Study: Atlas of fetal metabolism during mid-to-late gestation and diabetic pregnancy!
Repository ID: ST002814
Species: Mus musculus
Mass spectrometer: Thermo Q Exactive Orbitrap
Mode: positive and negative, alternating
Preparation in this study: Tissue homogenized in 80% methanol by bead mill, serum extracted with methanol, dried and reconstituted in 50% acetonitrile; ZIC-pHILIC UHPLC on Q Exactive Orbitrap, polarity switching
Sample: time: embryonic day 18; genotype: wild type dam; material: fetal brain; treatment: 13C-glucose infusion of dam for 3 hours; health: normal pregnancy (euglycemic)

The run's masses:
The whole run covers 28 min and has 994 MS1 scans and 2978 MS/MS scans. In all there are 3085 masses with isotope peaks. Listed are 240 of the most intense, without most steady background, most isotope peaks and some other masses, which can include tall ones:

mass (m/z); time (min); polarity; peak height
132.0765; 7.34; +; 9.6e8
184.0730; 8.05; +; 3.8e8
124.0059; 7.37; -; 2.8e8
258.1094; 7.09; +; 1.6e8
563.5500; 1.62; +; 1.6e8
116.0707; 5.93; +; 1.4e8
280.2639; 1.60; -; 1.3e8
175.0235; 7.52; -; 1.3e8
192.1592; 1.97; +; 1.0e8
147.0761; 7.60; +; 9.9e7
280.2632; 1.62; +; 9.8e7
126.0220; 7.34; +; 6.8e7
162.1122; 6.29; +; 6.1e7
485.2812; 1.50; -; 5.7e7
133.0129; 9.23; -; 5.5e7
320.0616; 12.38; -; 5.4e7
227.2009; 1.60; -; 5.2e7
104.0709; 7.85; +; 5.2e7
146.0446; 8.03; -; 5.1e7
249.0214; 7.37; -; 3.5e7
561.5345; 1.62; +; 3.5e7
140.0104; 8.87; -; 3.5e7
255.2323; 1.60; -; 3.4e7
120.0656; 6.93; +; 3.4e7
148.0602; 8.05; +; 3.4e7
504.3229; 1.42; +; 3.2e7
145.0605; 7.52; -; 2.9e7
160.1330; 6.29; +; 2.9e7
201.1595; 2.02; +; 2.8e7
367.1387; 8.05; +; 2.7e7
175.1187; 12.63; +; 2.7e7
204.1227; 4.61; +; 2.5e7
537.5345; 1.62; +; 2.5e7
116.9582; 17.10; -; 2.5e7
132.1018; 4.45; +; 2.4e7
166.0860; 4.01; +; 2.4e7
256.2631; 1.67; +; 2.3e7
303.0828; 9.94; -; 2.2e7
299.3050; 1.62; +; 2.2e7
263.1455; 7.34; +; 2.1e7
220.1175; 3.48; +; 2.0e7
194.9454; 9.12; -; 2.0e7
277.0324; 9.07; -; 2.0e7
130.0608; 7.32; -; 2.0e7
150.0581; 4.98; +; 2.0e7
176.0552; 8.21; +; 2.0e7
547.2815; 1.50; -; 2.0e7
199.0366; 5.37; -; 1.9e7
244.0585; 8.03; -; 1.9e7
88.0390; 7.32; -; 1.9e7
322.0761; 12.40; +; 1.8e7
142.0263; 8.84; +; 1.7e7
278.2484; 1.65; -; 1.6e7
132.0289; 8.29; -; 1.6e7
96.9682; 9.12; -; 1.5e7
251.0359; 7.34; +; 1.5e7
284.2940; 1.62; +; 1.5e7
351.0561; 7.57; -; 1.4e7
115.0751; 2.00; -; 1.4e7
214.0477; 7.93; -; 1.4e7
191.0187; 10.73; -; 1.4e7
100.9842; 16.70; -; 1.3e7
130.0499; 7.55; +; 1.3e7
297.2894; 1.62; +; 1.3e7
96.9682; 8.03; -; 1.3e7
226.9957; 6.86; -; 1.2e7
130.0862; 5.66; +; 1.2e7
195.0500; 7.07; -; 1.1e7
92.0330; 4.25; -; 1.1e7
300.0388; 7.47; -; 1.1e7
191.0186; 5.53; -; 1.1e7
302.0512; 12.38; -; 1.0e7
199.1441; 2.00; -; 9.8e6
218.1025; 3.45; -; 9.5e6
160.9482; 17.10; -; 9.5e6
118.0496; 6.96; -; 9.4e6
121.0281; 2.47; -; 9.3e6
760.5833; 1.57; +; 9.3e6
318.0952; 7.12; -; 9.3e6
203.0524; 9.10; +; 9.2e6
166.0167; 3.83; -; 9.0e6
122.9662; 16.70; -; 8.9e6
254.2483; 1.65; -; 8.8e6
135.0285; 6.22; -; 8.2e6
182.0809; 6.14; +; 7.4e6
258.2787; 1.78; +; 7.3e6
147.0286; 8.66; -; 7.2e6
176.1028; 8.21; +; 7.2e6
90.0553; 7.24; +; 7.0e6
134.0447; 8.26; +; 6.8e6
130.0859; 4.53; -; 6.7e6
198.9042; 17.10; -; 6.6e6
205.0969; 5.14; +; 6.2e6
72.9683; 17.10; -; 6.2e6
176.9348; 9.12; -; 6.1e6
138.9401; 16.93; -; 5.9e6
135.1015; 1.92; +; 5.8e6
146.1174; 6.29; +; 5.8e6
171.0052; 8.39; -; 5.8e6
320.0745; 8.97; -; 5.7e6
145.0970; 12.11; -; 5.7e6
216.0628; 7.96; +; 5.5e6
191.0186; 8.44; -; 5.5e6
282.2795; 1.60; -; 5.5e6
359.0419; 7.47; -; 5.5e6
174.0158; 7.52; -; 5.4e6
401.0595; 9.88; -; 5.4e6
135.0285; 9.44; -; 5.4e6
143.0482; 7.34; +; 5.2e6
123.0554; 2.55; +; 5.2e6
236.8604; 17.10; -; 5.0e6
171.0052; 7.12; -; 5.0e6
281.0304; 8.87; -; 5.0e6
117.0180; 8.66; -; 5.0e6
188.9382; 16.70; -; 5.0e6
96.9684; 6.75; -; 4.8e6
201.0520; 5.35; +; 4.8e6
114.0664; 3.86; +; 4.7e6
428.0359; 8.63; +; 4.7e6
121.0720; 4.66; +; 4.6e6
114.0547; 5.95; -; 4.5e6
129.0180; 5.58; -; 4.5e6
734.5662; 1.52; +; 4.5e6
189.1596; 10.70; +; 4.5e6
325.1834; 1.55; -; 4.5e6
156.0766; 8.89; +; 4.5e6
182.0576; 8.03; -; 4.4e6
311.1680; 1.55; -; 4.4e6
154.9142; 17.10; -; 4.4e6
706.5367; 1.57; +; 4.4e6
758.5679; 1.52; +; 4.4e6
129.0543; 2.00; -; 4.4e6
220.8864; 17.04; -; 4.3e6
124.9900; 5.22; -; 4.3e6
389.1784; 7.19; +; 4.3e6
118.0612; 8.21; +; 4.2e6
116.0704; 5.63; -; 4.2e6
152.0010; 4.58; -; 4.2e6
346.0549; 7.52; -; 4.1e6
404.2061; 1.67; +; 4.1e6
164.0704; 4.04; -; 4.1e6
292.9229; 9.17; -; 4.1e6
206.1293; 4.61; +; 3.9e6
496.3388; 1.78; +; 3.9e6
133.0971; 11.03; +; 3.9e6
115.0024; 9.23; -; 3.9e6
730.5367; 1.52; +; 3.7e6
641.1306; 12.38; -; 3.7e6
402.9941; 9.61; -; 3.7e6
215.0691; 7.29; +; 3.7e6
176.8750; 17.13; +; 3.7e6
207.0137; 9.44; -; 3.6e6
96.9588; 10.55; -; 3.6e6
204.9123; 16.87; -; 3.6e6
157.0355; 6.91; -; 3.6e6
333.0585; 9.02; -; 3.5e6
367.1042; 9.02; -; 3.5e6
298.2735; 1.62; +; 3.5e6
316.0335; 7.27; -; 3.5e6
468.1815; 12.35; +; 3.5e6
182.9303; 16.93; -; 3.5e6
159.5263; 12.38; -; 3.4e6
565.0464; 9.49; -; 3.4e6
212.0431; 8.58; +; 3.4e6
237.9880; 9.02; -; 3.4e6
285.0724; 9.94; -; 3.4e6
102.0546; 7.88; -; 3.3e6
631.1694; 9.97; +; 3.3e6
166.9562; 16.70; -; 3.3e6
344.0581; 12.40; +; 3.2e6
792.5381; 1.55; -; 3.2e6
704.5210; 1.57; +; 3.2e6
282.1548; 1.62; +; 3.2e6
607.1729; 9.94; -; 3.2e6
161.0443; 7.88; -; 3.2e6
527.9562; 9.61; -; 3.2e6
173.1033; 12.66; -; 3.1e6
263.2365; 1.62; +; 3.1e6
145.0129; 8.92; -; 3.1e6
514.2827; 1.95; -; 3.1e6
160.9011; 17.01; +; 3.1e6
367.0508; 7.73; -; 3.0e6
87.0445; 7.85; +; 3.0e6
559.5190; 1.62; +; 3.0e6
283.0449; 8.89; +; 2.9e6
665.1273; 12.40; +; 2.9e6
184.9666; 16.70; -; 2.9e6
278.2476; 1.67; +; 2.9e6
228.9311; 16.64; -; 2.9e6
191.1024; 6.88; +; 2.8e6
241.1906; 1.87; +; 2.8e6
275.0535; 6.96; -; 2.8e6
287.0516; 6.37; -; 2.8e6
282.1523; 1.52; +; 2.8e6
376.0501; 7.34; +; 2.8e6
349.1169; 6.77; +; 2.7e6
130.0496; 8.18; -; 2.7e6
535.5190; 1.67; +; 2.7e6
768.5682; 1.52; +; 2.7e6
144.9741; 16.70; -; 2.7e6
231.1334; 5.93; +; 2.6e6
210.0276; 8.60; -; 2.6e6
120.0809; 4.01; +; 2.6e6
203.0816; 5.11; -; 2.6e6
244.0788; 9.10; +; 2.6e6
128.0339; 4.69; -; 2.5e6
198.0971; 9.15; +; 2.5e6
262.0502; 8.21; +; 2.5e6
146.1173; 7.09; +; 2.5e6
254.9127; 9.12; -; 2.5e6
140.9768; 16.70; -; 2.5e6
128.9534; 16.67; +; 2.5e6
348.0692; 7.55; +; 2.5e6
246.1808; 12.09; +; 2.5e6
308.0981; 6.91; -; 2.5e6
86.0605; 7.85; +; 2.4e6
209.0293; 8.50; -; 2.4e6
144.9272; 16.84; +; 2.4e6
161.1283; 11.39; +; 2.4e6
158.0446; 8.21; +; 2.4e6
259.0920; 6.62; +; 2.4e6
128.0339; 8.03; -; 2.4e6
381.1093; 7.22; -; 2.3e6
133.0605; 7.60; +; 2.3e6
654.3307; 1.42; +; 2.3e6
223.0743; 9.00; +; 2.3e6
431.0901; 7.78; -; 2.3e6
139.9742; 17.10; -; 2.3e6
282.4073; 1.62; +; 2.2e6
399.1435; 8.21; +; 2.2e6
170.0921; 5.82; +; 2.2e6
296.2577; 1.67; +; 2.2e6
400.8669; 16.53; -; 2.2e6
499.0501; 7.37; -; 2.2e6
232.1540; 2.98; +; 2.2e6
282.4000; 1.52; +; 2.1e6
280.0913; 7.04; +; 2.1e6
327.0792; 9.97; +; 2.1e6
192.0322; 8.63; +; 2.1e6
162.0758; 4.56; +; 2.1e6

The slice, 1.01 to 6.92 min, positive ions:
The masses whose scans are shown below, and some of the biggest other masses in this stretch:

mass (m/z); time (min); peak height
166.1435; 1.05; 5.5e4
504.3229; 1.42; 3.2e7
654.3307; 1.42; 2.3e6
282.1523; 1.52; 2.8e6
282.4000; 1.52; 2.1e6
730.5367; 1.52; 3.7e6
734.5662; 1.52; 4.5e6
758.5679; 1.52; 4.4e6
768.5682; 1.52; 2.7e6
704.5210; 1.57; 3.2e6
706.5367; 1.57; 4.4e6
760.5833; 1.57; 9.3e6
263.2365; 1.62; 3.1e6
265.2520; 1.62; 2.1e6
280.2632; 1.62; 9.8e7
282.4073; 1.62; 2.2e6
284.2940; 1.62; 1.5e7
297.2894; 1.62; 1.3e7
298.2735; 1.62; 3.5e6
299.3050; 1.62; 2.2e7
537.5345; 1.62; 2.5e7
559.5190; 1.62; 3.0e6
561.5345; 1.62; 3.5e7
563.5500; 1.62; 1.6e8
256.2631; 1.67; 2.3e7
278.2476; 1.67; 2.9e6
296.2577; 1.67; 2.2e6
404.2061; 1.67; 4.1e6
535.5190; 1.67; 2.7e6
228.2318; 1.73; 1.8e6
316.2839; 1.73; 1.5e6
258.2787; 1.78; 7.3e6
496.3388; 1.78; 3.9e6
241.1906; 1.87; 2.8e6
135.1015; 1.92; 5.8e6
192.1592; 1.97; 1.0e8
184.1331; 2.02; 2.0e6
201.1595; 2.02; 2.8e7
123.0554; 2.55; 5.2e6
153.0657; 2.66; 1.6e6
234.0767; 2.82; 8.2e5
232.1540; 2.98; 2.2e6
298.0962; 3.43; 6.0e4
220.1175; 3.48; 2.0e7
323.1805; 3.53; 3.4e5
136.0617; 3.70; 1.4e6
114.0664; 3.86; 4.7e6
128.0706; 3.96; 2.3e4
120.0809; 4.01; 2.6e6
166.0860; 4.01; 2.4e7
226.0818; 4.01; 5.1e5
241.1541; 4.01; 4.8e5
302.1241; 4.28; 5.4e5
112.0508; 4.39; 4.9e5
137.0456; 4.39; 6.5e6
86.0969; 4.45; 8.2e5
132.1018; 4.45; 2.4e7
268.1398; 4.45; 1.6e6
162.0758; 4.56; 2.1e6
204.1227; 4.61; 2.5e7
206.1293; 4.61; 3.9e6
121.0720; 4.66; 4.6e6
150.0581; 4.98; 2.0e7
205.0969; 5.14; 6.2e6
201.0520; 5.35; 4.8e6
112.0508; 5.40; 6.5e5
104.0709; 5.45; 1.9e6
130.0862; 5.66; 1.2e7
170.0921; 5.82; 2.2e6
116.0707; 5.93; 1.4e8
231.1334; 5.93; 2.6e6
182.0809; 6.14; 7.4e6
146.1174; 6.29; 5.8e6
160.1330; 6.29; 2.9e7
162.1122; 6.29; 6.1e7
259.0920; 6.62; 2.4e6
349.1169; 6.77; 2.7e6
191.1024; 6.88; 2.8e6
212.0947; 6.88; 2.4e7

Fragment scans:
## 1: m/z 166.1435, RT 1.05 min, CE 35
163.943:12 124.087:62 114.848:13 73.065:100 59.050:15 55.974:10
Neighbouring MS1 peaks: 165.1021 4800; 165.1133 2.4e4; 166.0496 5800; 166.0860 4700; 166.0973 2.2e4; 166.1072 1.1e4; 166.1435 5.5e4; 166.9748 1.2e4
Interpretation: The ion is C7H20NO3+. This ion alone may not settle the call.
Peak assignments: m/z 73.065 C4H9O+ | m/z 59.050 C3H7O+

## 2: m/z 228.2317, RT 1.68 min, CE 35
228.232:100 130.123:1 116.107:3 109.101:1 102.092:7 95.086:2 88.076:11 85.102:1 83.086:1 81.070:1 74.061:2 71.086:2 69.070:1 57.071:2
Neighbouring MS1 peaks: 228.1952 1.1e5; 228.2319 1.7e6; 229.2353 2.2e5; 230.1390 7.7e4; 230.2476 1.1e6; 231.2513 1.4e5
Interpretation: The ion is C14H30NO+. Class: Fatty Acyls.
Peak assignments: m/z 228.232 precursor | m/z 130.123 C7H16NO+ | m/z 116.107 C6H14NO+ | m/z 109.101 C8H13+ | m/z 102.092 C5H12NO+ | m/z 95.086 C7H11+ | m/z 88.076 C4H10NO+ | m/z 85.102 C6H13+ | m/z 83.086 C6H11+ | m/z 81.070 C6H9+ | m/z 74.061 C3H8NO+ | m/z 71.086 C5H11+ | m/z 69.070 C5H9+ | m/z 57.071 C4H9+

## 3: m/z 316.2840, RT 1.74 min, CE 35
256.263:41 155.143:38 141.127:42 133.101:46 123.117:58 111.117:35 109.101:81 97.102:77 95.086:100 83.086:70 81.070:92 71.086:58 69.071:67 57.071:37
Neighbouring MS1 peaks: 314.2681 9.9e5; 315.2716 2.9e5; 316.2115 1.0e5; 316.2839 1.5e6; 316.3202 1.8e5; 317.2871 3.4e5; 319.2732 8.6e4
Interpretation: The ion is C18H38NO3+.
Peak assignments: m/z 256.263 C16H34NO+ | m/z 155.143 C10H19O+ | m/z 141.127 C9H17O+ | m/z 133.101 C10H13+ | m/z 123.117 C9H15+ | m/z 111.117 C8H15+ | m/z 109.101 C8H13+ | m/z 97.102 C7H13+ | m/z 95.086 C7H11+ | m/z 83.086 C6H11+ | m/z 81.070 C6H9+ | m/z 71.086 C5H11+ | m/z 69.071 C5H9+ | m/z 57.071 C4H9+

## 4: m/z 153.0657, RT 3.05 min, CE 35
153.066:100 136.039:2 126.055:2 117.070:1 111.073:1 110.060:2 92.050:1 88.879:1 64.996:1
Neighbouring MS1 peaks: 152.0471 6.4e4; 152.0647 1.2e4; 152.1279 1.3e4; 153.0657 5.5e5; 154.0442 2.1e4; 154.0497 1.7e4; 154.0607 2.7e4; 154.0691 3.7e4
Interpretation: Ion C7H9N2O2+, likely [M+H]+ of C7H8N2O2; structure open.
Possible structures (probability): 0.46 N1-Methyl-2-pyridone-5-carboxamide, Cn1cc(C(N)=O)ccc1=O as [M+H]+ | 0.05 5-hydroxy-1-methylpyridin-1-ium-3-carboxamide, C[n+]1cc(O)cc(C(N)=O)c1 as [M]+ | 0.49 something else
Peak assignments: m/z 153.066 precursor | m/z 136.039 C7H6NO2+ | m/z 126.055 C6H8NO2+ | m/z 110.060 C6H8NO+ | m/z 92.050 C6H6N+

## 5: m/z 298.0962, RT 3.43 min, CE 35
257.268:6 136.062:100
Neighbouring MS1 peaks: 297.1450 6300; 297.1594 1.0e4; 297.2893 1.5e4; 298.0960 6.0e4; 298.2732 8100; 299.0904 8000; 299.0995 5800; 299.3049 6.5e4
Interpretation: The ion is C11H16N5O3S+.
Possible structures for C11H15N5O3S [M+H]+ (probability): 0.27 5'-methylthioadenosine, CSCC1OC(n2cnc3c(N)ncnc32)C(O)C1O | 0.73 something else
Peak assignments: m/z 136.062 C5H6N5+

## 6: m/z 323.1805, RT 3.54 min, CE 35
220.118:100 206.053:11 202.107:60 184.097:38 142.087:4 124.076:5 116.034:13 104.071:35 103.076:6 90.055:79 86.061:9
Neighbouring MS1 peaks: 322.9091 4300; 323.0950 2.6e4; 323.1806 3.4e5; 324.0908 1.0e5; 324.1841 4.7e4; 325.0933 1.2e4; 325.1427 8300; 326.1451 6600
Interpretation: C13H27N2O7+ fits the precursor's mass; [M+H]+ of C13H26N2O7. Structure not assigned.
Peak assignments: m/z 220.118 C9H18NO5+ | m/z 202.107 C9H16NO4+ | m/z 142.087 C7H12NO2+ | m/z 124.076 C7H10NO+ | m/z 116.034 C4H6NO3+ | m/z 104.071 C4H10NO2+ | m/z 103.076 C5H11O2+ | m/z 90.055 C3H8NO2+ | m/z 86.061 C4H8NO+

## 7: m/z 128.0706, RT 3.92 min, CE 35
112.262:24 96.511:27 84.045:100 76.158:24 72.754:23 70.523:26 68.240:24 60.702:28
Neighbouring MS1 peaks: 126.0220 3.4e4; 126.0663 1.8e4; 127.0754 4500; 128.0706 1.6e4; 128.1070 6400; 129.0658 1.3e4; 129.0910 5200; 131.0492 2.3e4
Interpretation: The ion is C6H10NO2+. This scan alone may not settle the call. Much of the strong signal is not assigned to this ion.

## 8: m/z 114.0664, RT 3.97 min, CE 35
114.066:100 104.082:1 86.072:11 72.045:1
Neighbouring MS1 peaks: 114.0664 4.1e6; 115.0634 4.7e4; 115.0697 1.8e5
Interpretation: Likely Creatinine, CN1CC(=O)NC1=N (C4H7N3O, [M+H]+).
Possible structures (probability): 0.71 Creatinine, CN1CC(=O)NC1=N as [M+H]+ | 0.05 Creatine, CN(CC(=O)O)C(=N)N as [M+H-H2O]+ | 0.24 something else
Peak assignments: m/z 114.066 precursor | m/z 86.072 C3H8N3+ | m/z 72.045 C3H6NO+

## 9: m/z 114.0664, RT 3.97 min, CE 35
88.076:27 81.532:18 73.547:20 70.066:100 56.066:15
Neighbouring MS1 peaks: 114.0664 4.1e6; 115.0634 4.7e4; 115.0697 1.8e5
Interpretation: The ion is C4H8N3O+. This scan alone may not settle the call.

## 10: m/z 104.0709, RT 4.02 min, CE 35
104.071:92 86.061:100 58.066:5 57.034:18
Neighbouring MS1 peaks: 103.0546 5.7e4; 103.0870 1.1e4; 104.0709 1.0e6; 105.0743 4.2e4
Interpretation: Tentatively 3-aminoisobutanoic acid, CC(CN)C(=O)O or a related isomer (C4H9NO2, [M+H]+).
Possible structures for C4H9NO2 [M+H]+ (probability): 0.40 3-aminoisobutanoic acid, CC(CN)C(=O)O | 0.60 something else
Peak assignments: m/z 104.071 precursor | m/z 86.061 C4H8NO+ | m/z 58.066 C3H8N+ | m/z 57.034 C3H5O+

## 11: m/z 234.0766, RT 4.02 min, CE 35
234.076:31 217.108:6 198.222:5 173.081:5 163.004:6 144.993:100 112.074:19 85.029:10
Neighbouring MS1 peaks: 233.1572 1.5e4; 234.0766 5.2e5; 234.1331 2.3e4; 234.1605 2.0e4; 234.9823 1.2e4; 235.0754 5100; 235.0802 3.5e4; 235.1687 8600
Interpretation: Tentatively C[N+](C)(CCO)CCCS(=O)(=O)[O-] (C7H17NO4S, [M+Na]+). Class: Organic sulfonic acids and derivatives.
Possible structures for C7H17NO4S [M+Na]+ (probability): 0.56 C[N+](C)(CCO)CCCS(=O)(=O)[O-] | 0.44 something else
Peak assignments: m/z 234.076 precursor | m/z 163.004 C3H8NaO4S+ | m/z 144.993 C3H6NaO3S+ | m/z 112.074 C4H11NNaO+ | m/z 85.029 C4H5O2+

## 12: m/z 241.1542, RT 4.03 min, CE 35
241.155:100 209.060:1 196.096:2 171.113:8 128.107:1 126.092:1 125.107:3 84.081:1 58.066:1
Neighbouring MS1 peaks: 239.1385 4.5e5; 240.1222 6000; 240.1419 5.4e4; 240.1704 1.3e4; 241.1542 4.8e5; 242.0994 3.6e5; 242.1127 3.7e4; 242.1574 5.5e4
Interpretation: Best ion formula, uncertain: C12H21N2O3+.
Peak assignments: m/z 241.155 precursor | m/z 171.113 C8H15N2O2+ | m/z 128.107 C7H14NO+ | m/z 126.092 C7H12NO+ | m/z 125.107 C7H13N2+ | m/z 84.081 C5H10N+ | m/z 58.066 C3H8N+

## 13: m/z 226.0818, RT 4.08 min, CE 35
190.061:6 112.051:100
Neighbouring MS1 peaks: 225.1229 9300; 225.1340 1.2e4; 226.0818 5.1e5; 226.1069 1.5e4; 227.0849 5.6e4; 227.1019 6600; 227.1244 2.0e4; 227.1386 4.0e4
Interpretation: Tentatively Ancitabine, N=c1ccn2c(n1)OC1C(O)C(CO)OC12 (C9H11N3O4, [M+H]+).
Possible structures for C9H11N3O4 [M+H]+ (probability): 0.60 Ancitabine, N=c1ccn2c(n1)OC1C(O)C(CO)OC12 | 0.08 3'-deoxy-3',4'-didehydro-cytidine, Nc1ccn(C2OC(CO)=CC2O)c(=O)n1 | 0.08 N=c1ccn2c(n1)OCC1C(O)C(O)OC12 | 0.07 N=c1ccn2c(n1)OC1C(CO)C(O)OC12 | 0.17 something else
Peak assignments: m/z 190.061 C9H8N3O2+ | m/z 112.051 C4H6N3O+

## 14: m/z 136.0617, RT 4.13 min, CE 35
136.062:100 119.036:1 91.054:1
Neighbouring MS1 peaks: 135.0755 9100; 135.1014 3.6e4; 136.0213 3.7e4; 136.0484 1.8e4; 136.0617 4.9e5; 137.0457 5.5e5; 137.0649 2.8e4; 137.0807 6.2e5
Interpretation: The ion is C5H6N5+.
Peak assignments: m/z 136.062 precursor | m/z 119.036 C5H3N4+

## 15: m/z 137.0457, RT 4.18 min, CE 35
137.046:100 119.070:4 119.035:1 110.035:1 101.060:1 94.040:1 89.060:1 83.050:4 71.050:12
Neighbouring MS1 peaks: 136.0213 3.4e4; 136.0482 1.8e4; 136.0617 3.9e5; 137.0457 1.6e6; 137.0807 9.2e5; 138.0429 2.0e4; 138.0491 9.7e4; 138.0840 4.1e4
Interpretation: The ion is C5H5N4O+.

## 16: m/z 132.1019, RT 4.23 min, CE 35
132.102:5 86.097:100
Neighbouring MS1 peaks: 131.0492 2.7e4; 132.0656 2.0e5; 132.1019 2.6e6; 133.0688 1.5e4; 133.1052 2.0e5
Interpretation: Ion C6H14NO2+, likely [M+H]+ of C6H13NO2; structure open. Class: Carboxylic acids and derivatives.
Possible structures for C6H13NO2 [M+H]+ (probability): 0.27 Isoleucine, CCC(C)C(N)C(=O)O | 0.06 Leucine, CC(C)CC(N)C(=O)O | 0.67 something else
Peak assignments: m/z 132.102 precursor | m/z 86.097 C5H12N+

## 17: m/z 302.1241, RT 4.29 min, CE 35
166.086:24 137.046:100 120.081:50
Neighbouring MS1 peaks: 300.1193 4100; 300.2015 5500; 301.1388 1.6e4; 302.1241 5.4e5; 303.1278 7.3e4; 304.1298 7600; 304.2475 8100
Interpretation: Best ion formula, uncertain: C14H16N5O3+. This scan alone may not settle the call.
Peak assignments: m/z 166.086 C9H12NO2+ | m/z 137.046 C5H5N4O+ | m/z 120.081 C8H10N+

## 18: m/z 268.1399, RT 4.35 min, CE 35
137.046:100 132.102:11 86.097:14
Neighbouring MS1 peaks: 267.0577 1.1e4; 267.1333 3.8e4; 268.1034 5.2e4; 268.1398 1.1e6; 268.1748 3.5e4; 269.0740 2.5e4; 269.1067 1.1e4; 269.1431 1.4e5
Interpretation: Ion C11H18N5O3+, likely [M+H]+ of C11H17N5O3; structure open. Class: Carboxylic acids and derivatives.
Peak assignments: m/z 137.046 C5H5N4O+ | m/z 132.102 C6H14NO2+ | m/z 86.097 C5H12N+

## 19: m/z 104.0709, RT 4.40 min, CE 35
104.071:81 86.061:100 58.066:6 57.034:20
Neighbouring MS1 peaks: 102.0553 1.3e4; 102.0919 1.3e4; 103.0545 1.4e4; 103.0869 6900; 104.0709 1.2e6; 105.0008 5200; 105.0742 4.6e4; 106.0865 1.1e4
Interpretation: Tentatively 3-aminoisobutanoic acid, CC(CN)C(=O)O or a related isomer (C4H9NO2, [M+H]+).
Possible structures for C4H9NO2 [M+H]+ (probability): 0.40 3-aminoisobutanoic acid, CC(CN)C(=O)O | 0.60 something else
Peak assignments: m/z 104.071 precursor | m/z 86.061 C4H8NO+ | m/z 58.066 C3H8N+ | m/z 57.034 C3H5O+

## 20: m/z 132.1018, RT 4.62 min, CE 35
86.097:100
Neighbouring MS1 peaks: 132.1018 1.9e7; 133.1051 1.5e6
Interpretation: Ion C6H14NO2+, likely [M+H]+ of C6H13NO2; structure open. Class: Carboxylic acids and derivatives.
Possible structures for C6H13NO2 [M+H]+ (probability): 0.32 Leucine, CC(C)CC(N)C(=O)O | 0.18 Norleucine, CCCCC(N)C(=O)O | 0.04 Isoleucine, CCC(C)C(N)C(=O)O | 0.46 something else
Peak assignments: m/z 86.097 C5H12N+

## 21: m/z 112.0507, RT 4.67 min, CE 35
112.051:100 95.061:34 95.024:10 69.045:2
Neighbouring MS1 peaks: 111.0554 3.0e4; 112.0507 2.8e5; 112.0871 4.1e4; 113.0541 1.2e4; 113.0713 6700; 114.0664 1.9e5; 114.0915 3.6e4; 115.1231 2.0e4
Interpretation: The ion is C4H6N3O+.

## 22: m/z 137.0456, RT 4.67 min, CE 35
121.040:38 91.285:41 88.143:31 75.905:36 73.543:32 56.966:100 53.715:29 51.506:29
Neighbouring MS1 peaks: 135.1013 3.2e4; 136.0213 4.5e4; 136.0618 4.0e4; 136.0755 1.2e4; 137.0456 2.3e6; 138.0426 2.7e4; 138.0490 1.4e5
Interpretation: Best ion formula, uncertain: C5H5N4O+. Much of the strong signal is not assigned to this ion.

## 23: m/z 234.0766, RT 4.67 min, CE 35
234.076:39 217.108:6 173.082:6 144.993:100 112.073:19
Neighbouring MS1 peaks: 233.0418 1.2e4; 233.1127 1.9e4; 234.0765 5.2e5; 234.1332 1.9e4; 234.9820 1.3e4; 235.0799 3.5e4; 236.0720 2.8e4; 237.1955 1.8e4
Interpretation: Tentatively C[N+](C)(CCO)CCCS(=O)(=O)[O-] (C7H17NO4S, [M+Na]+). Class: Organic sulfonic acids and derivatives.
Possible structures for C7H17NO4S [M+Na]+ (probability): 0.59 C[N+](C)(CCO)CCCS(=O)(=O)[O-] | 0.41 something else
Peak assignments: m/z 234.076 precursor | m/z 144.993 C3H6NaO3S+ | m/z 112.073 C4H11NNaO+

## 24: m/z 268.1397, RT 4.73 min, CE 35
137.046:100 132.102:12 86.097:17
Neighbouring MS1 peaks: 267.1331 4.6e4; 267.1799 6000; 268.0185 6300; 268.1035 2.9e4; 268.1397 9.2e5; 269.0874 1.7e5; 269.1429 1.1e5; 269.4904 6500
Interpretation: Ion C11H18N5O3+, likely [M+H]+ of C11H17N5O3; structure open. Class: Carboxylic acids and derivatives.
Peak assignments: m/z 137.046 C5H5N4O+ | m/z 132.102 C6H14NO2+ | m/z 86.097 C5H12N+

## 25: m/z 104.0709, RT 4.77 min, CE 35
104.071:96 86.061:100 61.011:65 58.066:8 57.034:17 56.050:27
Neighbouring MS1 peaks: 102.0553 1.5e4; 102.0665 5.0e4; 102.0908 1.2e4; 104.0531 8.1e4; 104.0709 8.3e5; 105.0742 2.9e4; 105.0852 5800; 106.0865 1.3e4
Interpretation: Tentatively 3-aminoisobutanoic acid, CC(CN)C(=O)O (C4H9NO2, [M+H]+).
Possible structures for C4H9NO2 [M+H]+ (probability): 0.61 3-aminoisobutanoic acid, CC(CN)C(=O)O | 0.39 something else
Peak assignments: m/z 104.071 precursor | m/z 86.061 C4H8NO+ | m/z 58.066 C3H8N+ | m/z 57.034 C3H5O+ | m/z 56.050 C3H6N+

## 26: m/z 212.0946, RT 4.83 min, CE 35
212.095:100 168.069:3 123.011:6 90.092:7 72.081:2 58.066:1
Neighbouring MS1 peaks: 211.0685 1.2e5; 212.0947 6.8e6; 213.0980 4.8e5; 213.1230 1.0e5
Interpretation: The ion is C7H18NO4S+. Class: Organic sulfonic acids and derivatives.
Peak assignments: m/z 212.095 precursor | m/z 168.069 C5H14NO3S+ | m/z 123.011 C3H7O3S+ | m/z 90.092 C4H12NO+ | m/z 72.081 C4H10N+ | m/z 58.066 C3H8N+

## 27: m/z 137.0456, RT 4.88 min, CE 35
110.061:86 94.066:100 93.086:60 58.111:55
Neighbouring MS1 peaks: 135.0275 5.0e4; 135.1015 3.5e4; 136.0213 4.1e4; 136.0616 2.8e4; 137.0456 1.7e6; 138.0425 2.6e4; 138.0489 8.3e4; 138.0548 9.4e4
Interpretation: Best ion formula, uncertain: C5H5N4O+. Much of the strong signal is not assigned to this ion.

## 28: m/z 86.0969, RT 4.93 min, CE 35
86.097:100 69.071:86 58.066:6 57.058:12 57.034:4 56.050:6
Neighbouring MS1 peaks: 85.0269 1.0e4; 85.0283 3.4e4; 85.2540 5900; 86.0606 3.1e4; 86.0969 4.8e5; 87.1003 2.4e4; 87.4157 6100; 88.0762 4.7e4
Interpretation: This mass peaks at the same time as that of scan 16, which has this ion among its fragments, so it may be a piece formed before the scan. Without that clue: Mass differences fit NH3 to 69.071. Fragments with one fitting formula: 69.071 C5H9+, 58.066 C3H8N+. Formula: undetermined. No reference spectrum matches.

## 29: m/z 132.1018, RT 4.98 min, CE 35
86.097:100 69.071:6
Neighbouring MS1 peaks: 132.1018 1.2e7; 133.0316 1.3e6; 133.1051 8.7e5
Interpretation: Ion C6H14NO2+, likely [M+H]+ of C6H13NO2; structure open.
Peak assignments: m/z 86.097 C5H12N+ | m/z 69.071 C5H9+

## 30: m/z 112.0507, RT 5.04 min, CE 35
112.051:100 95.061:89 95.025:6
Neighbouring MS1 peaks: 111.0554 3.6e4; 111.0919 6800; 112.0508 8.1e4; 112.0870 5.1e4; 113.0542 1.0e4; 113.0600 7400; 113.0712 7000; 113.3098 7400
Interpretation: Ion C4H6N3O+, likely [M+H]+ of C4H5N3O; structure open.

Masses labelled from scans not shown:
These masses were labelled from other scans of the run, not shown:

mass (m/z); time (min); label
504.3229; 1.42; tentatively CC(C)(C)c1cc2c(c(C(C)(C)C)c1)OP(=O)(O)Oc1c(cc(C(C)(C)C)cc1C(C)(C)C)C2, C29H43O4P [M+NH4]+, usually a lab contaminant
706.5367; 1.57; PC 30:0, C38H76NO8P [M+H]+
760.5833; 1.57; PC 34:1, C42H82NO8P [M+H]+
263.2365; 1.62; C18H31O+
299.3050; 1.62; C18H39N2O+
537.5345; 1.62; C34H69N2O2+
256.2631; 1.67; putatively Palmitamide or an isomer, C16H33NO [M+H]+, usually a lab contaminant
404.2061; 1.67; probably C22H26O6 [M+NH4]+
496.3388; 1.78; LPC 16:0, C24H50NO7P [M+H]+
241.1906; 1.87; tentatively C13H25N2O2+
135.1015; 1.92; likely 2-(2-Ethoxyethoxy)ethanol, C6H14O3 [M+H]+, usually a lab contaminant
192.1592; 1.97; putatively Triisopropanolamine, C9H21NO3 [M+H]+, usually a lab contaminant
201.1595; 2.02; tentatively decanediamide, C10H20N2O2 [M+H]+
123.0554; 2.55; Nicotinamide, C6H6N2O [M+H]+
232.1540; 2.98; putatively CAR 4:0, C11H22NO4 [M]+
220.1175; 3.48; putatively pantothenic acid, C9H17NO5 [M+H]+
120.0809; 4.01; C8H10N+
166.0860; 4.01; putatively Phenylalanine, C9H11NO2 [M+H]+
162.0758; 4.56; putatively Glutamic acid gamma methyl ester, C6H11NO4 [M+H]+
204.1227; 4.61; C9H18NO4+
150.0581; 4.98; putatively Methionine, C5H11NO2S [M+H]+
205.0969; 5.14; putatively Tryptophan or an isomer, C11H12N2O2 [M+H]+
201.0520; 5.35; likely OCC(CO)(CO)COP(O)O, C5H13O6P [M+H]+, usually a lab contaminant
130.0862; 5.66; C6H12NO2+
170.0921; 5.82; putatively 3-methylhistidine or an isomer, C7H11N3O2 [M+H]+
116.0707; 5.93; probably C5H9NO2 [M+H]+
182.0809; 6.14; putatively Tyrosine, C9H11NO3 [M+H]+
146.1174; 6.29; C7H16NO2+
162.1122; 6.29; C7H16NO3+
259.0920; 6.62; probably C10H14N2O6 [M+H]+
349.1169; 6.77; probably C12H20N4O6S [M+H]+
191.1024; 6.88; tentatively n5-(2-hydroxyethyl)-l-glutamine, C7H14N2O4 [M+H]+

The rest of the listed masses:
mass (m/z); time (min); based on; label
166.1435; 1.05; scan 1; probably C7H20NO3+
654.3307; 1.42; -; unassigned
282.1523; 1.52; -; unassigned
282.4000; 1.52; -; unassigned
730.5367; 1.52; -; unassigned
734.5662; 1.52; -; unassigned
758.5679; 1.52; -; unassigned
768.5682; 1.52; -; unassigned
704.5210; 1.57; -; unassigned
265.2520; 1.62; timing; probably [M+H-NH3]+ of the molecule that gives 299.3050 (C18H35NO)
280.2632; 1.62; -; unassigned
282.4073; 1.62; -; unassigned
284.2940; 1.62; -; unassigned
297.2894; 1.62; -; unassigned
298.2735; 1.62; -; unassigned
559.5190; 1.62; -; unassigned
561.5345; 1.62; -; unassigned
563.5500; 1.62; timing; probably [2M+H]+ of the molecule that gives 299.3050 (C18H35NO)
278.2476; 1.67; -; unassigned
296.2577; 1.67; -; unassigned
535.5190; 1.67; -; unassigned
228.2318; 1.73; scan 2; C14H30NO+
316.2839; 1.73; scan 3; C18H38NO3+
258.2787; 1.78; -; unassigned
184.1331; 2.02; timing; probably [M+H-NH3]+ of the molecule that gives 201.1595 (tentatively decanediamide)
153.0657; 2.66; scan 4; probably C7H8N2O2 [M+H]+
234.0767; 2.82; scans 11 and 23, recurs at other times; tentatively C[N+](C)(CCO)CCCS(=O)(=O)[O-], C7H17NO4S [M+Na]+, usually a lab contaminant (perhaps background, or a peak's tail)
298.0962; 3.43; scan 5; C11H16N5O3S+
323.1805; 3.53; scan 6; probably C13H26N2O7 [M+H]+
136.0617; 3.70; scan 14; C5H6N5+
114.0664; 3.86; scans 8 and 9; likely Creatinine, C4H7N3O [M+H]+
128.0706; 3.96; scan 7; probably C6H10NO2+ (the spectrum may be mixed)
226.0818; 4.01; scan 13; tentatively Ancitabine, C9H11N3O4 [M+H]+
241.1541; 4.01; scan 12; tentatively C12H21N2O3+
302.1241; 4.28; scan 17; tentatively C14H16N5O3+
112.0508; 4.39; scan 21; probably C4H6N3O+
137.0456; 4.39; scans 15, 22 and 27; probably C5H5N4O+
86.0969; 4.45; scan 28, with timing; probably an in-source fragment of the molecule that gives 132.1018 (C6H13NO2)
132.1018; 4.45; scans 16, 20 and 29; probably C6H13NO2 [M+H]+
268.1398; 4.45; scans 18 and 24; probably C11H17N5O3 [M+H]+
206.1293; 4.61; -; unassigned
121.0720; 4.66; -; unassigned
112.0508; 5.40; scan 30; probably C4H5N3O [M+H]+
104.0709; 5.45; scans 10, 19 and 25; tentatively 3-aminoisobutanoic acid or an isomer, C4H9NO2 [M+H]+
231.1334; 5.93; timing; probably [2M+H]+ of the molecule that gives 116.0707 (C5H9NO2)
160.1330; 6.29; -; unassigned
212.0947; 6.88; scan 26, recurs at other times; C7H18NO4S+ (perhaps background, or a peak's tail)

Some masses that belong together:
- At 1.62 min, 3 masses probably come from one molecule, C18H35NO: 299.3050 [M+NH4]+, 563.5500 [2M+H]+ and 265.2520 [M+H-NH3]+.
- At 2.02 min, 2 masses probably come from one molecule, tentatively decanediamide (C10H20N2O2): 201.1595 [M+H]+ and 184.1331 [M+H-NH3]+.
- At 4.45 min, 2 masses probably come from one molecule, C6H13NO2: 132.1018 [M+H]+ and 86.0969 fragment.
- At 5.93 min, 2 masses probably come from one molecule, C5H9NO2: 116.0707 [M+H]+ and 231.1334 [2M+H]+.